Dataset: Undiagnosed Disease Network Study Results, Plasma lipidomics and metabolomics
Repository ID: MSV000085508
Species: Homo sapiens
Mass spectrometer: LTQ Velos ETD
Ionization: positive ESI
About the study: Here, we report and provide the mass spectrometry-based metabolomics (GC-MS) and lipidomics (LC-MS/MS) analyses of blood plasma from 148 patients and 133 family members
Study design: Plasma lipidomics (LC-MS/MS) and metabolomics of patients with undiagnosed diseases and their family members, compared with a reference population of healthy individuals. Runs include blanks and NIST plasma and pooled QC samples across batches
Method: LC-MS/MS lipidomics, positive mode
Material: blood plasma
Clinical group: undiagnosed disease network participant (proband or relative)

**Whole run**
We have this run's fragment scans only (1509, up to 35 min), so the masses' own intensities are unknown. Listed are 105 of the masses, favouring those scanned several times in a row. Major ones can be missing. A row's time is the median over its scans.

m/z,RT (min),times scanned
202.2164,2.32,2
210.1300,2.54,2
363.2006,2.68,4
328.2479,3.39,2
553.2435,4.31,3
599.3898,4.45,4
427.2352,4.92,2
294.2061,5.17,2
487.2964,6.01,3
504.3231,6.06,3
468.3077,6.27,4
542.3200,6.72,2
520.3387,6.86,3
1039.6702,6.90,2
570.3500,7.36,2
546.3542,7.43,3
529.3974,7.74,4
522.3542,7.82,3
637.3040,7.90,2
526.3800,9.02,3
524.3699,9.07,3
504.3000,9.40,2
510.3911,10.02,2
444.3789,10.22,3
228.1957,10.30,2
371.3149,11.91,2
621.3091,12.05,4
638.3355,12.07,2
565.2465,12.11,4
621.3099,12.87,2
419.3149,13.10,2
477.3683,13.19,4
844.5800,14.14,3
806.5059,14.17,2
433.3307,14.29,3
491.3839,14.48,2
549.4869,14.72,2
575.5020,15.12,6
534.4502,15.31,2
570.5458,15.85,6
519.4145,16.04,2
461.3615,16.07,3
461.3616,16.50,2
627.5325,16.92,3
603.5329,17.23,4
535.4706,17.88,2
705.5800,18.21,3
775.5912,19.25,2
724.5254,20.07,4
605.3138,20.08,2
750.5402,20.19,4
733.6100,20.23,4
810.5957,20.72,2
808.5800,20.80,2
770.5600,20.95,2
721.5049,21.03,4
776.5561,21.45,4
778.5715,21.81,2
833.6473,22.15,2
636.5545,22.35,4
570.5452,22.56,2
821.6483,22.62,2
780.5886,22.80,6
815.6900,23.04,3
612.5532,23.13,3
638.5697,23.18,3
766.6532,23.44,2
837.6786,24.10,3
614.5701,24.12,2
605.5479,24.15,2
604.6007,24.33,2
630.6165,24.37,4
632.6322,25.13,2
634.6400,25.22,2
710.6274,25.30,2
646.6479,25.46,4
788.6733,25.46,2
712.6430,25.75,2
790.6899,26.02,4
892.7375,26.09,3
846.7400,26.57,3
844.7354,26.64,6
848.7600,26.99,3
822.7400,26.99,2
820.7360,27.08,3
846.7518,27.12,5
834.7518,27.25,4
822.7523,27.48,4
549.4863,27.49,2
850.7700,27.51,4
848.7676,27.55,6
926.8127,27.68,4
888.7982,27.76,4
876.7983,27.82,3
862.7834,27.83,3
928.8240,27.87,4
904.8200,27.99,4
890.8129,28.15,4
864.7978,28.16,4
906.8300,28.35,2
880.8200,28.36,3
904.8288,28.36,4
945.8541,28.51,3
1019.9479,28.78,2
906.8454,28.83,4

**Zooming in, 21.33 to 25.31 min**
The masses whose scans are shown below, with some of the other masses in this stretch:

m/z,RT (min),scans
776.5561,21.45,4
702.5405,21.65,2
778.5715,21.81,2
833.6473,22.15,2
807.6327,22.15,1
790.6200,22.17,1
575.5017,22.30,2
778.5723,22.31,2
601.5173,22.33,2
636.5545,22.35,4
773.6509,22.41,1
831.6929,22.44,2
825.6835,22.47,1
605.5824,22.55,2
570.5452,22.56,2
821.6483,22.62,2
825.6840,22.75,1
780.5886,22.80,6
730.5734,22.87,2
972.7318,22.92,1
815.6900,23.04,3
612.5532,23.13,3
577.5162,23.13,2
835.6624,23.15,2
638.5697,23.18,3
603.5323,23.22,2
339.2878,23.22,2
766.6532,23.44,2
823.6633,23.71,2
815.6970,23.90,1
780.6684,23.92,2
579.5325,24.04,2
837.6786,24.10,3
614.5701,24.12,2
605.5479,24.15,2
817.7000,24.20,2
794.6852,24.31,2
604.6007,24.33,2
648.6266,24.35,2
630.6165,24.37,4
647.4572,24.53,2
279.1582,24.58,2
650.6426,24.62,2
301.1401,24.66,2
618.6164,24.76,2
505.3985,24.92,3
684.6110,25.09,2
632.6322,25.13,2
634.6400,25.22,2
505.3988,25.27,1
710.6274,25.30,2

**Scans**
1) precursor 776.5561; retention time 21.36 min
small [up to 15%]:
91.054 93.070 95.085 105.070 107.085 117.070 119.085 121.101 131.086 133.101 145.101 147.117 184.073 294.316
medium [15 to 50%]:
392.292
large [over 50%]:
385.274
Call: Ion formula C45H79NO7P+; adduct and structure open. Confidence 1.00. Class: Glycerophospholipids.
Fragment ions: 91.054 C7H7+ | 93.070 C7H9+ | 95.085 C7H11+ | 105.070 C8H9+ | 107.085 C8H11+ | 119.085 C9H11+ | 131.086 C10H11+ | 133.101 C10H13+ | 145.101 C11H13+ | 184.073 C5H15NO4P+ | 294.316 C20H40N+ | 385.274 C25H37O3+ | 392.292 C20H43NO4P+

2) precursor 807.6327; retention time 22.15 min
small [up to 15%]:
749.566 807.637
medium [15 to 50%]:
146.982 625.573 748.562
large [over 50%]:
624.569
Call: Lipid SM 40:2;O2 (C45H89N2O6P, [M+Na]+); chains and positions are not fixed. Confidence 0.93.
Fragment ions: 146.982 C2H5NaO4P+ | 748.562 C42H80NNaO6P+ loss of C3H9N | 807.637 C45H89N2NaO6P+ (precursor)

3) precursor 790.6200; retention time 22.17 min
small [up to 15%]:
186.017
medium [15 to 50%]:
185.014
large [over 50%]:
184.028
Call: Tentative composition C47H84NO8+. This scan alone may not settle the call. Much of the strong signal is not assigned to this ion.

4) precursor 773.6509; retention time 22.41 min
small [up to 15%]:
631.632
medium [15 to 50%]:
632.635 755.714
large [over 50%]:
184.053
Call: Lipid PE-Cer 42:1;O2 (C44H89N2O6P, [M+H]+); chains and positions are not fixed. Confidence 0.90.
Fragment ions: 632.635 C42H82NO2+ loss of C2H8NO4P

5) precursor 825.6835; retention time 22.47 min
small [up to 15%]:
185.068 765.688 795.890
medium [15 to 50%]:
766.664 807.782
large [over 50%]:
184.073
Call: Formula only (level 4): ion C48H94N2O6P+; adduct uncertain.
Fragment ions: 184.073 C5H15NO4P+

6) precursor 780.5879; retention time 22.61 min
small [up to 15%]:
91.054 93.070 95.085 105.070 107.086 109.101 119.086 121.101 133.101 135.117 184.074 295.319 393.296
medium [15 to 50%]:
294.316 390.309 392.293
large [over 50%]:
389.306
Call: Ion formula C45H83NO7P+; adduct and structure open. Confidence 1.00. Class: Glycerophospholipids.
Fragment ions: 93.070 C7H9+ | 95.085 C7H11+ | 107.086 C8H11+ | 119.086 C9H11+ | 121.101 C9H13+ | 184.074 C5H15NO4P+ | 294.316 C20H40N+ | 389.306 C25H41O3+ | 392.293 C20H43NO4P+

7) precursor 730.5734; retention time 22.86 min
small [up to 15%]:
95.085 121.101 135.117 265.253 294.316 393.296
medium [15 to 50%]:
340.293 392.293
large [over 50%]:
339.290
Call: Ion formula C41H81NO7P+; adduct and structure open. Confidence 0.99. Class: Glycerophospholipids.
Fragment ions: 294.316 C20H40N+ | 339.290 C21H39O3+

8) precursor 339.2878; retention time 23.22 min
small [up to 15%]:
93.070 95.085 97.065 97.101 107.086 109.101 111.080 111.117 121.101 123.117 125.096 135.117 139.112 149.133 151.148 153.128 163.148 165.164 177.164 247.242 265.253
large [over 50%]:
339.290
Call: Ion formula C21H39O3+; adduct and structure open. Confidence 1.00.
Fragment ions: 93.070 C7H9+ | 95.085 C7H11+ | 97.065 C6H9O+ | 97.101 C7H13+ | 107.086 C8H11+ | 109.101 C8H13+ | 111.080 C7H11O+ | 111.117 C8H15+ | 121.101 C9H13+ | 123.117 C9H15+ | 125.096 C8H13O+ | 135.117 C10H15+ | 139.112 C9H15O+ | 149.133 C11H17+ loss of C10H22O3 | 151.148 C11H19+ loss of C10H20O3 | 153.128 C10H17O+ loss of C11H22O2 | 163.148 C12H19+ loss of C9H20O3 | 165.164 C12H21+ loss of C9H18O3 | 177.164 C13H21+ loss of C8H18O3 | 247.242 C18H31+ loss of C3H8O3 | 265.253 C18H33O+ loss of C3H6O2 | 339.290 C21H39O3+ (precursor)

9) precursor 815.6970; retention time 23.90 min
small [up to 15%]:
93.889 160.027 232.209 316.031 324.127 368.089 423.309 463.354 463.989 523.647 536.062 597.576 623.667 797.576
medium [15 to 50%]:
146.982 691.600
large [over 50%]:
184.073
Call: Lipid SM 42:1;O2 (C47H95N2O6P, [M+H]+); chains and positions are not fixed. Confidence 0.93.
Fragment ions: 184.073 C5H15NO4P+ | 463.354 C25H52O5P+ | 691.600 C40H84O6P+ loss of C7H12N2

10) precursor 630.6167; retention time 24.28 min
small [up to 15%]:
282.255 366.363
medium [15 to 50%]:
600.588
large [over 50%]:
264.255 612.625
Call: Ion formula C42H80NO2+; adduct and structure open. This scan alone may not settle the call. Much of the strong signal is not assigned to this ion.

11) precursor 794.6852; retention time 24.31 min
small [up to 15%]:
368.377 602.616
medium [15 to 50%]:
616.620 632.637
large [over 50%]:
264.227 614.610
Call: A weak lead: HexCer 42:1;O2, C48H93NO8, [M+H-H2O]+. Confidence 0.62.
Fragment ions: 614.610 C38H80NO4+ loss of C10H12O3 | 632.637 C42H82NO2+ loss of C6H10O5

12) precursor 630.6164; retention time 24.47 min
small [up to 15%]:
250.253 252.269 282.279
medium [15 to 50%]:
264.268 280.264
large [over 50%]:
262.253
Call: ceramide; Cer 42:2;O2; C42H81NO3; [M+H-H2O]+. Sum composition; the individual chains are not resolved.
Fragment ions: 250.253 C17H32N+ | 252.269 C17H34N+ | 262.253 C18H32N+ | 264.268 C18H34N+ | 280.264 C18H34NO+ | 282.279 C18H36NO+

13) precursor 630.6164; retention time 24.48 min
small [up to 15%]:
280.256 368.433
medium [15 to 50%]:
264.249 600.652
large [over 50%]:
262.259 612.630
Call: Ion formula C42H80NO2+; adduct and structure open. This scan alone may not settle the call. Much of the strong signal is not assigned to this ion.

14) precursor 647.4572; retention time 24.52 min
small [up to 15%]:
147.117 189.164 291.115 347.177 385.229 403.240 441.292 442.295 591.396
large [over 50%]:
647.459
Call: [M+H]+ of C42H63O3P; best candidate, uncertain: Irgafos 168, CC(C)(C)c1ccc(OP(Oc2ccc(C(C)(C)C)cc2C(C)(C)C)Oc2ccc(C(C)(C)C)cc2C(C)(C)C)c(C(C)(C)C)c1. Confidence 0.61. Class: Benzene and substituted derivatives.
Fragment ions: 147.117 C11H15+ | 189.164 C14H21+ | 291.115 C16H20O3P+ | 347.177 C20H28O3P+ | 403.240 C24H36O3P+ | 591.396 C38H56O3P+ loss of C4H8 | 647.459 C42H64O3P+ (precursor)
Ranked candidates for C42H63O3P [M+H]+: Irgafos 168, CC(C)(C)c1ccc(OP(Oc2ccc(C(C)(C)C)cc2C(C)(C)C)Oc2ccc(C(C)(C)C)cc2C(C)(C)C)c(C(C)(C)C)c1, p=0.61 | tris(3,5-ditert-butylphenyl) phosphite, CC(C)(C)c1cc(OP(Oc2cc(C(C)(C)C)cc(C(C)(C)C)c2)Oc2cc(C(C)(C)C)cc(C(C)(C)C)c2)cc(C(C)(C)C)c1, p=0.07 | something else, p=0.32

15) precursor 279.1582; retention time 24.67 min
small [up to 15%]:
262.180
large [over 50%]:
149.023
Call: C16H23O4+; most likely C16H22O4 as [M+H]+. No structure assigned. Confidence 0.98. Class: Benzene and substituted derivatives.
Fragment ions: 149.023 C8H5O3+ loss of C8H18O

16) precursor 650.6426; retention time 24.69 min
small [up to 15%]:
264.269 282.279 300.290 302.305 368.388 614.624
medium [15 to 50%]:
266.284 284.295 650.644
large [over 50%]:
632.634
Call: A weak lead: Cer 42:1;O2, C42H83NO3, [M+H]+. Confidence 0.67.
Fragment ions: 264.269 C18H34N+ | 266.284 C18H36N+ | 282.279 C18H36NO+ | 284.295 C18H38NO+ | 300.290 C18H38NO2+ | 302.305 C18H40NO2+ | 614.624 C42H80NO+ loss of 2 H2O | 632.634 C42H82NO2+ loss of H2O | 650.644 C42H84NO3+ (precursor)

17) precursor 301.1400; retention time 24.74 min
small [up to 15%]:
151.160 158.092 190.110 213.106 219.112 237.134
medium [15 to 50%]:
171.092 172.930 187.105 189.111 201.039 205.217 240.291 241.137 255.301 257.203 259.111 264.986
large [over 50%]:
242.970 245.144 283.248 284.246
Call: Ion formula C16H22NaO4+; adduct and structure open. This ion alone may not settle the call.

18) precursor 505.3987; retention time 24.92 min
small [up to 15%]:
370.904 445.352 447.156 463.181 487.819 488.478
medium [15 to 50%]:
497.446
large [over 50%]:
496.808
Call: Tentative composition C30H53N2O4+. This scan alone may not settle the call. Much of the strong signal is not assigned to this ion.

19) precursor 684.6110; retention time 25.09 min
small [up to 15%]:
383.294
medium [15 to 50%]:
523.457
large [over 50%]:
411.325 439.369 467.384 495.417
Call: Ion formula C41H82NO6+; adduct and structure open. This scan alone may not settle the call. Much of the strong signal is not assigned to this ion.

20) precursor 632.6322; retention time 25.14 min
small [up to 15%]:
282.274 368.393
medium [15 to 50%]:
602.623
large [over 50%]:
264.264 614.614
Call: Tentative composition C42H82NO2+. This scan alone may not settle the call.

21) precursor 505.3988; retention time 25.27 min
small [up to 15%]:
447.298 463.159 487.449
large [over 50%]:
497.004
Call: Tentative composition C30H53N2O4+. This scan alone may not settle the call. Much of the strong signal is not assigned to this ion.

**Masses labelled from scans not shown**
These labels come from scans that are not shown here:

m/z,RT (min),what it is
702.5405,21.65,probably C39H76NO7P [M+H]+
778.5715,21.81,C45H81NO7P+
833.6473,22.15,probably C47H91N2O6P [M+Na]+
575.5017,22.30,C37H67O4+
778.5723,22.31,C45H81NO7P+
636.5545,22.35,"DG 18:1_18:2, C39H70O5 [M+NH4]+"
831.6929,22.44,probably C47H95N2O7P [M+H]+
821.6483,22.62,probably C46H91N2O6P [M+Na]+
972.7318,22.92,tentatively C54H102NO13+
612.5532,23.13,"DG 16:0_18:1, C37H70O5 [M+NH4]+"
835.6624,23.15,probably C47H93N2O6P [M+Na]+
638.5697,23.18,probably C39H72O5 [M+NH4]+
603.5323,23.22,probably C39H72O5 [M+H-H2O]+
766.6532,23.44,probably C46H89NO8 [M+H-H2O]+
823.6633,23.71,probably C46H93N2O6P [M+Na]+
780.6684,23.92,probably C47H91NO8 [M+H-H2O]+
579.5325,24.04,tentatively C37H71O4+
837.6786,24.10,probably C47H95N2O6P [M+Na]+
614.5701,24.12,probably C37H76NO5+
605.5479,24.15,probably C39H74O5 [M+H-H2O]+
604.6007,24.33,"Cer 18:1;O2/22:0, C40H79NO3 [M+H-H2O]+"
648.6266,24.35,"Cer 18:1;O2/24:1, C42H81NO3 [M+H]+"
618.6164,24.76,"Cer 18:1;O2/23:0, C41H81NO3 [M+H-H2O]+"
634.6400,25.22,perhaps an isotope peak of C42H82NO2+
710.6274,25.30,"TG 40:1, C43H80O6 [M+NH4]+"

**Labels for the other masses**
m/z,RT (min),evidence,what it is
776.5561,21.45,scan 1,C45H79NO7P+
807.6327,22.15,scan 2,"SM 40:2;O2, C45H89N2O6P [M+Na]+"
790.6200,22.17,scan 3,tentatively C47H84NO8+ (the spectrum may be mixed)
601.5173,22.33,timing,probably [M+H-H2O]+ of the molecule that gives 636.5545 (DG 18:1_18:2)
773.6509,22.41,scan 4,"PE-Cer 42:1;O2, C44H89N2O6P [M+H]+"
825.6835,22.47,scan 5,C48H94N2O6P+
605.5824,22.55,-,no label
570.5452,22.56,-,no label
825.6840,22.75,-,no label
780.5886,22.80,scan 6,C45H83NO7P+
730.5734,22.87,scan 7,C41H81NO7P+
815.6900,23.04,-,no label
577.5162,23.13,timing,probably [M+H-H2O]+ of the molecule that gives 612.5532 (DG 16:0_18:1)
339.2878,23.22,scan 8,C21H39O3+
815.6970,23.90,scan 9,"SM 42:1;O2, C47H95N2O6P [M+H]+"
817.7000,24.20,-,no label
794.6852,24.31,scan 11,"tentatively HexCer 42:1;O2, C48H93NO8 [M+H-H2O]+"
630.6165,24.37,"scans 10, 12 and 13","Cer 42:2;O2, C42H81NO3 [M+H-H2O]+"
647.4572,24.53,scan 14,"tentatively Irgafos 168, C42H63O3P [M+H]+, usually a lab contaminant"
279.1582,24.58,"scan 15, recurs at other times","probably C16H22O4 [M+H]+ (perhaps background, or a peak's tail)"
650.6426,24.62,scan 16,"tentatively Cer 42:1;O2, C42H83NO3 [M+H]+"
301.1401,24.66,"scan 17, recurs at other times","probably C16H22NaO4+ (perhaps background, or a peak's tail)"
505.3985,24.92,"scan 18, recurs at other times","tentatively C30H53N2O4+ (the spectrum may be mixed) (perhaps background, or a peak's tail)"
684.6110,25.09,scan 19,probably C41H82NO6+ (the spectrum may be mixed)
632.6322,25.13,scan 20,tentatively C42H82NO2+
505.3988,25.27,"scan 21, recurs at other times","tentatively C30H53N2O4+ (the spectrum may be mixed) (perhaps background, or a peak's tail)"

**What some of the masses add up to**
- At 22.35 min, 2 masses probably come from one molecule, DG 18:1_18:2 (C39H70O5): 636.5545 [M+NH4]+ and 601.5173 [M+H-H2O]+.
- At 23.13 min, 2 masses probably come from one molecule, DG 16:0_18:1 (C37H70O5): 612.5532 [M+NH4]+ and 577.5162 [M+H-H2O]+.